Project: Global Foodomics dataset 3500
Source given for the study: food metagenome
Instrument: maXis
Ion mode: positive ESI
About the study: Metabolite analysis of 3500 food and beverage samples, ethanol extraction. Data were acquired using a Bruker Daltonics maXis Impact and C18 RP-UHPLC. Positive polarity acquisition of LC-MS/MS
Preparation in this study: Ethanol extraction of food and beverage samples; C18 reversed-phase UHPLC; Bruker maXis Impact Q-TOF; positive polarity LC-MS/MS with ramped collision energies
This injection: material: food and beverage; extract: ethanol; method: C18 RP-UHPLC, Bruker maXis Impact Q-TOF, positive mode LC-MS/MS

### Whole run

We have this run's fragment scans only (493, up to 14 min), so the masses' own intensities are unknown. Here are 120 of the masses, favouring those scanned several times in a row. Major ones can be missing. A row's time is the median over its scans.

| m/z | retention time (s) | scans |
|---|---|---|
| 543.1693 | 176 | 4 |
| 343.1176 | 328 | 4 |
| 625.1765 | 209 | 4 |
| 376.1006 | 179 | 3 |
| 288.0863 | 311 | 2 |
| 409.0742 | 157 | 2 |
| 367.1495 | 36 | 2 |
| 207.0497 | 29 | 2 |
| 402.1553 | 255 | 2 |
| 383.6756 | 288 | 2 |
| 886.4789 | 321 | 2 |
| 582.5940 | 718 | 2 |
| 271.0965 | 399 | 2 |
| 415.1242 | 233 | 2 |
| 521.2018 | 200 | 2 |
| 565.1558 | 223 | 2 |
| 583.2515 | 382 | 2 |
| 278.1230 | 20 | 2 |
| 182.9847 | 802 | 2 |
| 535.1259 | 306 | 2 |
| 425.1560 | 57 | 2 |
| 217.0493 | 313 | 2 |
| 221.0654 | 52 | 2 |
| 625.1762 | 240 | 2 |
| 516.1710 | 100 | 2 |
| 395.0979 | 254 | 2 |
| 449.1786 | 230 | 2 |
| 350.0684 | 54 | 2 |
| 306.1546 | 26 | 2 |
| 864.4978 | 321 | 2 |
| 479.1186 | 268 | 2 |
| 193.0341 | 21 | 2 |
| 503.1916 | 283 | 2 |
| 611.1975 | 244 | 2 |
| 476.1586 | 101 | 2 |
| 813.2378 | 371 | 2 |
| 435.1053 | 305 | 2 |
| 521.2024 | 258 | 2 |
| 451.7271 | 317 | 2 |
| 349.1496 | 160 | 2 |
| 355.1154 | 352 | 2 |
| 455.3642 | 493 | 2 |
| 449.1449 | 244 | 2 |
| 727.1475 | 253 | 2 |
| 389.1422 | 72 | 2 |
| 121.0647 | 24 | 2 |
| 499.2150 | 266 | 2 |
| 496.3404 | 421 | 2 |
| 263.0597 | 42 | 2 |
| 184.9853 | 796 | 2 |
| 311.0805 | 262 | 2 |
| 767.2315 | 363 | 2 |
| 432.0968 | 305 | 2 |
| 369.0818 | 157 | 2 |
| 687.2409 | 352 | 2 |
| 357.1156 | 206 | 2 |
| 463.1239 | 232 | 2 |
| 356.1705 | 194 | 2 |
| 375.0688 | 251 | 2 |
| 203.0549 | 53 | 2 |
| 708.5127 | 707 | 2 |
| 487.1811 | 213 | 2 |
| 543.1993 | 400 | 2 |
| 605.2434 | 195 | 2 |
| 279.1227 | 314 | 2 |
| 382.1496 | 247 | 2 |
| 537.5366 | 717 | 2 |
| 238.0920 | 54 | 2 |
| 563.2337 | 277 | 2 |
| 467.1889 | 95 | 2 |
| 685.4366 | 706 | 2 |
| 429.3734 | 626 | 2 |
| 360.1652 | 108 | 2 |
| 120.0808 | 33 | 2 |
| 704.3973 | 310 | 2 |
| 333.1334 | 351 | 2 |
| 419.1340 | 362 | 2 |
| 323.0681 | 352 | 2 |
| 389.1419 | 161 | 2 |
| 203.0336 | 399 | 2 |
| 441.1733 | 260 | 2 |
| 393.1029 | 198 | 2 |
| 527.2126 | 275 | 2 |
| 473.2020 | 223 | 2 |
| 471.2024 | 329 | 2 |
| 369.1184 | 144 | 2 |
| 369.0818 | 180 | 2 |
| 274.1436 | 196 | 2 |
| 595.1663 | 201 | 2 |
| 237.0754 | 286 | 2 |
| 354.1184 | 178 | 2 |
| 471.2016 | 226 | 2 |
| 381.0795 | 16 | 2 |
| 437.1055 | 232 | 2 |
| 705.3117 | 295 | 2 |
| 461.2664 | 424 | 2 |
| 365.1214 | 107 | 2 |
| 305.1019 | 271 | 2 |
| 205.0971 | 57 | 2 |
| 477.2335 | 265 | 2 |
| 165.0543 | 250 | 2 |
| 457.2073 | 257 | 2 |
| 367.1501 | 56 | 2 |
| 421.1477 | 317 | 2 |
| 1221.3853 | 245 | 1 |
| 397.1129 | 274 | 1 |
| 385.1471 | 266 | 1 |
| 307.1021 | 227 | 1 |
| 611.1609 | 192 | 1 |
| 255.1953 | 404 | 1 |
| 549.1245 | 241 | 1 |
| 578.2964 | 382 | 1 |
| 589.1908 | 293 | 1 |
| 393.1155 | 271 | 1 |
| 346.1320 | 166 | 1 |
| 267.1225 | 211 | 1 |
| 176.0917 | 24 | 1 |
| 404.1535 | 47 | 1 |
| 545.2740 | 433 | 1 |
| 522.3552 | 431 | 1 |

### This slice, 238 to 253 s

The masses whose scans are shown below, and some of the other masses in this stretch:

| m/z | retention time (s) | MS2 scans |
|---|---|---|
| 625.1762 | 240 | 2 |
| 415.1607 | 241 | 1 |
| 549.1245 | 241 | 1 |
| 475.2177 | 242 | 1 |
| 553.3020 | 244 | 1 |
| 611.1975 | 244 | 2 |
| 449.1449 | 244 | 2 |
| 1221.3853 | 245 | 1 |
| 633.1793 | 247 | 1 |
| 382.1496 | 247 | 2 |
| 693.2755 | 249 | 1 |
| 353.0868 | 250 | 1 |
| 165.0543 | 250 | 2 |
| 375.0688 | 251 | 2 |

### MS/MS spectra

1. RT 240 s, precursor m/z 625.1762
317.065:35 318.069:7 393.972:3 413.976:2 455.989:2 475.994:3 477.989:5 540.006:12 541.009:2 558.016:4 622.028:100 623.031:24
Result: Composition C28H33O16+; not identified further. Much of the strong signal is not assigned to this ion.

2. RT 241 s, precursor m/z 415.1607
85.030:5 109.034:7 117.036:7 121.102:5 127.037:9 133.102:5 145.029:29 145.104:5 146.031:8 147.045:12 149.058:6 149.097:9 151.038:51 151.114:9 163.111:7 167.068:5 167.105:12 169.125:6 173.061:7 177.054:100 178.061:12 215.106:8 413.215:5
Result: Composition C19H27O10+; not identified further. A better scan would help confirm this. Confidence 0.91.
Peak formulas, by exact mass:
- 133.102 C10H13+
- 145.029 C9H5O2+
- 151.038 C8H7O3+
- 163.111 C11H15O+
- 173.061 C11H9O2+
- 177.054 C10H9O3+
- 215.106 C14H15O2+

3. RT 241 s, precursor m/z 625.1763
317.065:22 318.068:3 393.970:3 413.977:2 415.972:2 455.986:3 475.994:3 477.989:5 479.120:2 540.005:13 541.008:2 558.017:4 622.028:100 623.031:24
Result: Composition C28H33O16+; not identified further. Much of the strong signal is not assigned to this ion.

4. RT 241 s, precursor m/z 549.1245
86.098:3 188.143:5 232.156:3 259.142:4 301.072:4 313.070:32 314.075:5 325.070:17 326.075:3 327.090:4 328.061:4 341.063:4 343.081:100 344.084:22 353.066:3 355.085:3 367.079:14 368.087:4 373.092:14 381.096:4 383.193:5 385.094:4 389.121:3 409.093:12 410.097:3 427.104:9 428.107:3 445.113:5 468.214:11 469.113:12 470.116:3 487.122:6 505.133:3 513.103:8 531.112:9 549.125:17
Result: Ion C25H25O14+, likely [M+H]+ of C25H24O14; structure open. Confidence 0.97.
Peak formulas, by exact mass:
- 313.070 C17H13O6+
- 325.070 C18H13O6+
- 343.081 C18H15O7+
- 367.079 C20H15O7+
- 373.092 C19H17O8+
- 381.096 C21H17O7+
- 409.093 C22H17O8+
- 427.104 C22H19O9+
- 445.113 C22H21O10+
- 469.113 C24H21O10+ (loss of CH4O4)
- 487.122 C24H23O11+ (loss of CH2O3)
- 513.103 C25H21O12+ (loss of 2 H2O)
- 531.112 C25H23O13+ (loss of H2O)
- 549.125 C25H25O14+ (precursor)

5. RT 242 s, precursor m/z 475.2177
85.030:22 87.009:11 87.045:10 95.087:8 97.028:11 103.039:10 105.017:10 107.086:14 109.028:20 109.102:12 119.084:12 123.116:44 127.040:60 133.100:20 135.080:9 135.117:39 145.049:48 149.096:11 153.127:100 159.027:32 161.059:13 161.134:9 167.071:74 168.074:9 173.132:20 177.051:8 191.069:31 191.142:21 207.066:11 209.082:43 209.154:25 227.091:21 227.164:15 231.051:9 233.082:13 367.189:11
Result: Best ion formula, uncertain: C22H35O11+. Confidence 0.66.
Peak formulas, by exact mass:
- 97.028 C5H5O2+
- 103.039 C4H7O3+
- 105.017 C3H5O4+
- 109.028 C6H5O2+
- 109.102 C8H13+
- 123.116 C9H15+
- 127.040 C6H7O3+
- 135.080 C9H11O+
- 135.117 C10H15+
- 145.049 C6H9O4+
- 149.096 C10H13O+
- 153.127 C10H17O+
- 161.059 C10H9O2+
- 173.132 C13H17+
- 191.142 C13H19O+
- 209.154 C13H21O2+
- 227.091 C11H15O5+
- 227.164 C13H23O3+

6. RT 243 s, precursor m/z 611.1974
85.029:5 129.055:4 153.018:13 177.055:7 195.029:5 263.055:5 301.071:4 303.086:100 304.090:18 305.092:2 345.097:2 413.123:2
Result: [M+H]+ of C28H34O15; a weak lead is Hesperidin, COc1ccc(C2CC(=O)c3c(O)cc(OC4OC(COC5OC(C)C(O)C(O)C5O)C(O)C(O)C4O)cc3O2)cc1O or something close to it. Confidence 0.52. Likely class: Flavonoids.
Peak formulas, by exact mass:
- 85.029 C4H5O2+
- 129.055 C6H9O3+
- 153.018 C7H5O4+
- 177.055 C10H9O3+
- 195.029 C9H7O5+
- 263.055 C13H11O6+
- 303.086 C16H15O6+

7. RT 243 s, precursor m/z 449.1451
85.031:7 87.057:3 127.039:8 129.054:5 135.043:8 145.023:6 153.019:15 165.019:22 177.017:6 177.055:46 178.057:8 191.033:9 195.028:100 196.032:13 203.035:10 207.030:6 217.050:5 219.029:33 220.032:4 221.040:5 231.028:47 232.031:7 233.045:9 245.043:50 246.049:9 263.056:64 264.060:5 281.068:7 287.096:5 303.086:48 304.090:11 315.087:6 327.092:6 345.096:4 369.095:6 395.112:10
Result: Ion C22H25O10+, likely [M+H]+ of C22H24O10; structure open. Confidence 0.97. Likely class: Flavonoids.
Peak formulas, by exact mass:
- 127.039 C6H7O3+
- 129.054 C6H9O3+
- 135.043 C8H7O2+
- 153.019 C7H5O4+
- 165.019 C8H5O4+
- 177.055 C10H9O3+
- 191.033 C10H7O4+
- 195.028 C9H7O5+
- 217.050 C12H9O4+
- 219.029 C11H7O5+
- 231.028 C12H7O5+
- 233.045 C12H9O5+
- 245.043 C13H9O5+
- 263.056 C13H11O6+
- 303.086 C16H15O6+
- 315.087 C17H15O6+
- 345.096 C18H17O7+
- 369.095 C20H17O7+
- 395.112 C22H19O7+ (loss of 3 H2O)

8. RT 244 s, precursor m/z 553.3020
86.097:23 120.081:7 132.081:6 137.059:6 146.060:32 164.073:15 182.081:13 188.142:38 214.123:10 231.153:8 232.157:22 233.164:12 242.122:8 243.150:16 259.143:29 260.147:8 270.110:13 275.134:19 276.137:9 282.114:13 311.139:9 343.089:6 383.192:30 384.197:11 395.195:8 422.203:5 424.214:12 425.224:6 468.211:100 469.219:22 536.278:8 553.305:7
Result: Ion C30H41N4O6+, likely [M+H]+ of C30H40N4O6; structure open. Confidence 0.89.
Peak formulas, by exact mass:
- 120.081 C8H10N+
- 132.081 C9H10N+
- 137.059 C8H9O2+
- 146.060 C9H8NO+
- 182.081 C9H12NO3+
- 188.142 C13H18N+
- 214.123 C14H16NO+
- 232.157 C14H20N2O+•
- 233.164 C14H21N2O+
- 243.150 C15H19N2O+
- 259.143 C15H19N2O2+
- 275.134 C10H19N4O5+
- 282.114 C20H14N2+•
- 311.139 C18H19N2O3+
- 383.192 C17H27N4O6+
- 395.195 C23H27N2O4+
- 425.224 C28H29N2O2+
- 468.211 C25H30N3O6+ (loss of C5H11N)
- 469.219 C25H31N3O6+•
- 536.278 C30H38N3O6+ (loss of NH3)
- 553.305 C30H41N4O6+ (precursor)

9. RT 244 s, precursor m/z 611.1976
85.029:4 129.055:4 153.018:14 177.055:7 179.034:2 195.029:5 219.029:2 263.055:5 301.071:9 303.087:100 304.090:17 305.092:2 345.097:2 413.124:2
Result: [M+H]+ of C28H34O15; a weak lead is Hesperidin, COc1ccc(C2CC(=O)c3c(O)cc(OC4OC(COC5OC(C)C(O)C(O)C5O)C(O)C(O)C4O)cc3O2)cc1O or something close to it. Confidence 0.52. Likely class: Flavonoids.
Peak formulas, by exact mass:
- 129.055 C6H9O3+
- 153.018 C7H5O4+
- 177.055 C10H9O3+
- 195.029 C9H7O5+
- 263.055 C13H11O6+
- 301.071 C16H13O6+
- 303.087 C16H15O6+

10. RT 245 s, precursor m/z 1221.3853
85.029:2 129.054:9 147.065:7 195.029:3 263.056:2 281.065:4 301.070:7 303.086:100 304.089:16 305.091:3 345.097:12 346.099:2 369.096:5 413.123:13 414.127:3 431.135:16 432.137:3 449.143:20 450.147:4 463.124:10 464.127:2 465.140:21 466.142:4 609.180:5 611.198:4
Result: Comes out with scan 6, and the two masses fit one molecule, C28H34O15, as [M+H]+ there and [2M+H]+ here. The ion is then C56H69O30+.
Peak formulas, by exact mass:
- 129.054 C6H9O3+
- 147.065 C6H11O4+
- 281.065 C13H13O7+
- 301.070 C16H13O6+
- 303.086 C16H15O6+
- 345.097 C18H17O7+
- 369.096 C20H17O7+
- 413.123 C22H21O8+
- 431.135 C22H23O9+
- 449.143 C22H25O10+
- 463.124 C22H23O11+
- 465.140 C22H25O11+

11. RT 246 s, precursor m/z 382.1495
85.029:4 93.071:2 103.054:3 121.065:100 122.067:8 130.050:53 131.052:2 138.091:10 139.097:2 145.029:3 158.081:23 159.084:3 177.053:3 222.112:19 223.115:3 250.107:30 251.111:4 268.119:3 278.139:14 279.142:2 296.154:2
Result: Best ion formula, uncertain: C18H24NO8+. Confidence 0.56.
Peak formulas, by exact mass:
- 85.029 C4H5O2+
- 121.065 C8H9O+
- 130.050 C5H8NO3+
- 138.091 C8H12NO+
- 158.081 C7H12NO3+
- 222.112 C12H16NO3+
- 250.107 C13H16NO4+
- 278.139 C15H20NO4+

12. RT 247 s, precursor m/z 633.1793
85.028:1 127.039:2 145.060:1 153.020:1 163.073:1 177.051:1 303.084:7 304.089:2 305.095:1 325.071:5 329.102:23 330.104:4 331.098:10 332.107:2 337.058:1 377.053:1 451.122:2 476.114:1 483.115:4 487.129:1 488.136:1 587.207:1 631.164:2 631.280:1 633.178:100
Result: Elutes with scan 6, and together they fit one molecule, C28H34O15, as [M+H]+ there and [M+Na]+ here. [M+Na]+ of C28H34O15; a weak lead is Hesperidin, COc1ccc(C2CC(=O)c3c(O)cc(OC4OC(COC5OC(C)C(O)C(O)C5O)C(O)C(O)C4O)cc3O2)cc1O or something close to it. Confidence 0.61. Likely class: Flavonoids.
Peak formulas, by exact mass:
- 85.028 C4H5O2+
- 127.039 C6H7O3+
- 303.084 C14H16NaO6+
- 305.095 C23H13O+
- 325.071 C18H13O6+
- 329.102 C18H17O6+
- 331.098 C12H20NaO9+
- 633.178 C28H34NaO15+ (precursor)
Ranked candidates for C28H34O15 [M+Na]+:
- Hesperidin, COc1ccc(C2CC(=O)c3c(O)cc(OC4OC(COC5OC(C)C(O)C(O)C5O)C(O)C(O)C4O)cc3O2)cc1O: 0.22
- Neohesperidin, COc1ccc(C2CC(=O)c3c(O)cc(OC4OC(CO)C(O)C(O)C4OC4OC(C)C(O)C(O)C4O)cc3O2)cc1O: 0.03
- something else: 0.75

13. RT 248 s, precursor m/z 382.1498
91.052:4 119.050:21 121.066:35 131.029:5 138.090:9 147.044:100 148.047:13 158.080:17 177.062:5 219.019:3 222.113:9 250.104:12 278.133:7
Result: Best ion formula, uncertain: C18H24NO8+. Confidence 0.66.
Peak formulas, by exact mass:
- 119.050 C8H7O+
- 147.044 C9H7O2+
- 158.080 C7H12NO3+
- 222.113 C12H16NO3+

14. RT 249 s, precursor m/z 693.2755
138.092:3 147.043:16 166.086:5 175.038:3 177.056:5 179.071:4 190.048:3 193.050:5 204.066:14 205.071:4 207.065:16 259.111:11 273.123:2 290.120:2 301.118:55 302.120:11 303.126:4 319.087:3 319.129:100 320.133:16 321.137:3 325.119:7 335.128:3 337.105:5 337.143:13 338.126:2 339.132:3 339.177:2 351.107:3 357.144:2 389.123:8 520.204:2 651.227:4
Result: Ion C35H41N4O11+, likely [M+H]+ of C35H40N4O11; structure open. Confidence 0.70.
Peak formulas, by exact mass:
- 147.043 C9H7O2+
- 166.086 C9H12NO2+
- 207.065 C11H11O4+
- 259.111 C19H15O+
- 301.118 C16H17N2O4+
- 319.129 C16H19N2O5+
- 325.119 C18H17N2O4+
- 337.143 C21H21O4+
- 651.227 C32H35N4O11+ (loss of C3H6)
Ranked candidates for C35H40N4O11 [M+H]+:
- COC(=O)C1C(=O)c2c([nH]c(Cc3[nH]c(C=O)c(C)c3CCO)c2C)C1c1[nH]c(C=C2NC(=O)C(C(O)CO)=C2CO)c(C)c1CCC(=O)O (in silico): 0.11
- something else: 0.89

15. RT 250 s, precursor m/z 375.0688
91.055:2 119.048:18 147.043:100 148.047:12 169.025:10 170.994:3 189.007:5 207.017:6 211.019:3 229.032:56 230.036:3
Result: Ion C16H16NaO9+, likely [M+Na]+ of C16H16O9; structure open. Confidence 0.97.
Peak formulas, by exact mass:
- 119.048 C8H7O+
- 147.043 C9H7O2+
- 169.025 C9H6NaO2+
- 229.032 C7H10NaO7+
Ranked candidates for C16H16O9 [M+Na]+:
- COC(=O)C(CC(=O)O)C(OC(=O)C=Cc1ccc(O)cc1)C(=O)O (in silico): 0.10
- COC(=O)CC(C(=O)O)C(OC(=O)C=Cc1ccc(O)cc1)C(=O)O: 0.09
- something else: 0.81

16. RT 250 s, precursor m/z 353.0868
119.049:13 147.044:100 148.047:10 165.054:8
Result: Comes out with scan 15, and the two masses fit one molecule, C16H16O9, as [M+Na]+ there and [M+H]+ here. So this ion is probably C16H17O9+.
Peak formulas, by exact mass:
- 119.049 C8H7O+
- 147.044 C9H7O2+
- 165.054 C9H9O3+

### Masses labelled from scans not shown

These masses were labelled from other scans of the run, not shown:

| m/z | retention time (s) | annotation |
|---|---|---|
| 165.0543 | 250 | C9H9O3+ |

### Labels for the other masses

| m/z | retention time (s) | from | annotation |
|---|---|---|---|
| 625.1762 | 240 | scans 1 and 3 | probably C28H33O16+ (the spectrum may be mixed) |
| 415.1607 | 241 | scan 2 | probably C19H27O10+ |
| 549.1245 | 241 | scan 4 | probably C25H24O14 [M+H]+ |
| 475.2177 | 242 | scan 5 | tentatively C22H35O11+ |
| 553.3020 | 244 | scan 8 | probably C30H40N4O6 [M+H]+ |
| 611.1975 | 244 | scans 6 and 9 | tentatively Hesperidin or an isomer, C28H34O15 [M+H]+ |
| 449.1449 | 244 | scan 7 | probably C22H24O10 [M+H]+ |
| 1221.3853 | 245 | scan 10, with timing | probably [2M+H]+ of the molecule that gives 611.1975 (tentatively Hesperidin or an isomer) |
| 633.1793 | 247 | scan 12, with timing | probably [M+Na]+ of the molecule that gives 611.1975 (tentatively Hesperidin or an isomer) |
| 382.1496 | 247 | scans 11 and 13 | tentatively C18H24NO8+ |
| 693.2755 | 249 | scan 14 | probably C35H40N4O11 [M+H]+ |
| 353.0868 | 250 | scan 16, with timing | probably [M+H]+ of the molecule that gives 375.0688 (C16H16O9) |
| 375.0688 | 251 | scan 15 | probably C16H16O9 [M+Na]+ |

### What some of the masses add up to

- At 244 s, 3 masses probably come from one molecule, tentatively Hesperidin or an isomer (C28H34O15): 611.1975 [M+H]+, 633.1793 [M+Na]+ and 1221.3853 [2M+H]+.
- At 251 s, 2 masses probably come from one molecule, C16H16O9: 375.0688 [M+Na]+ and 353.0868 [M+H]+.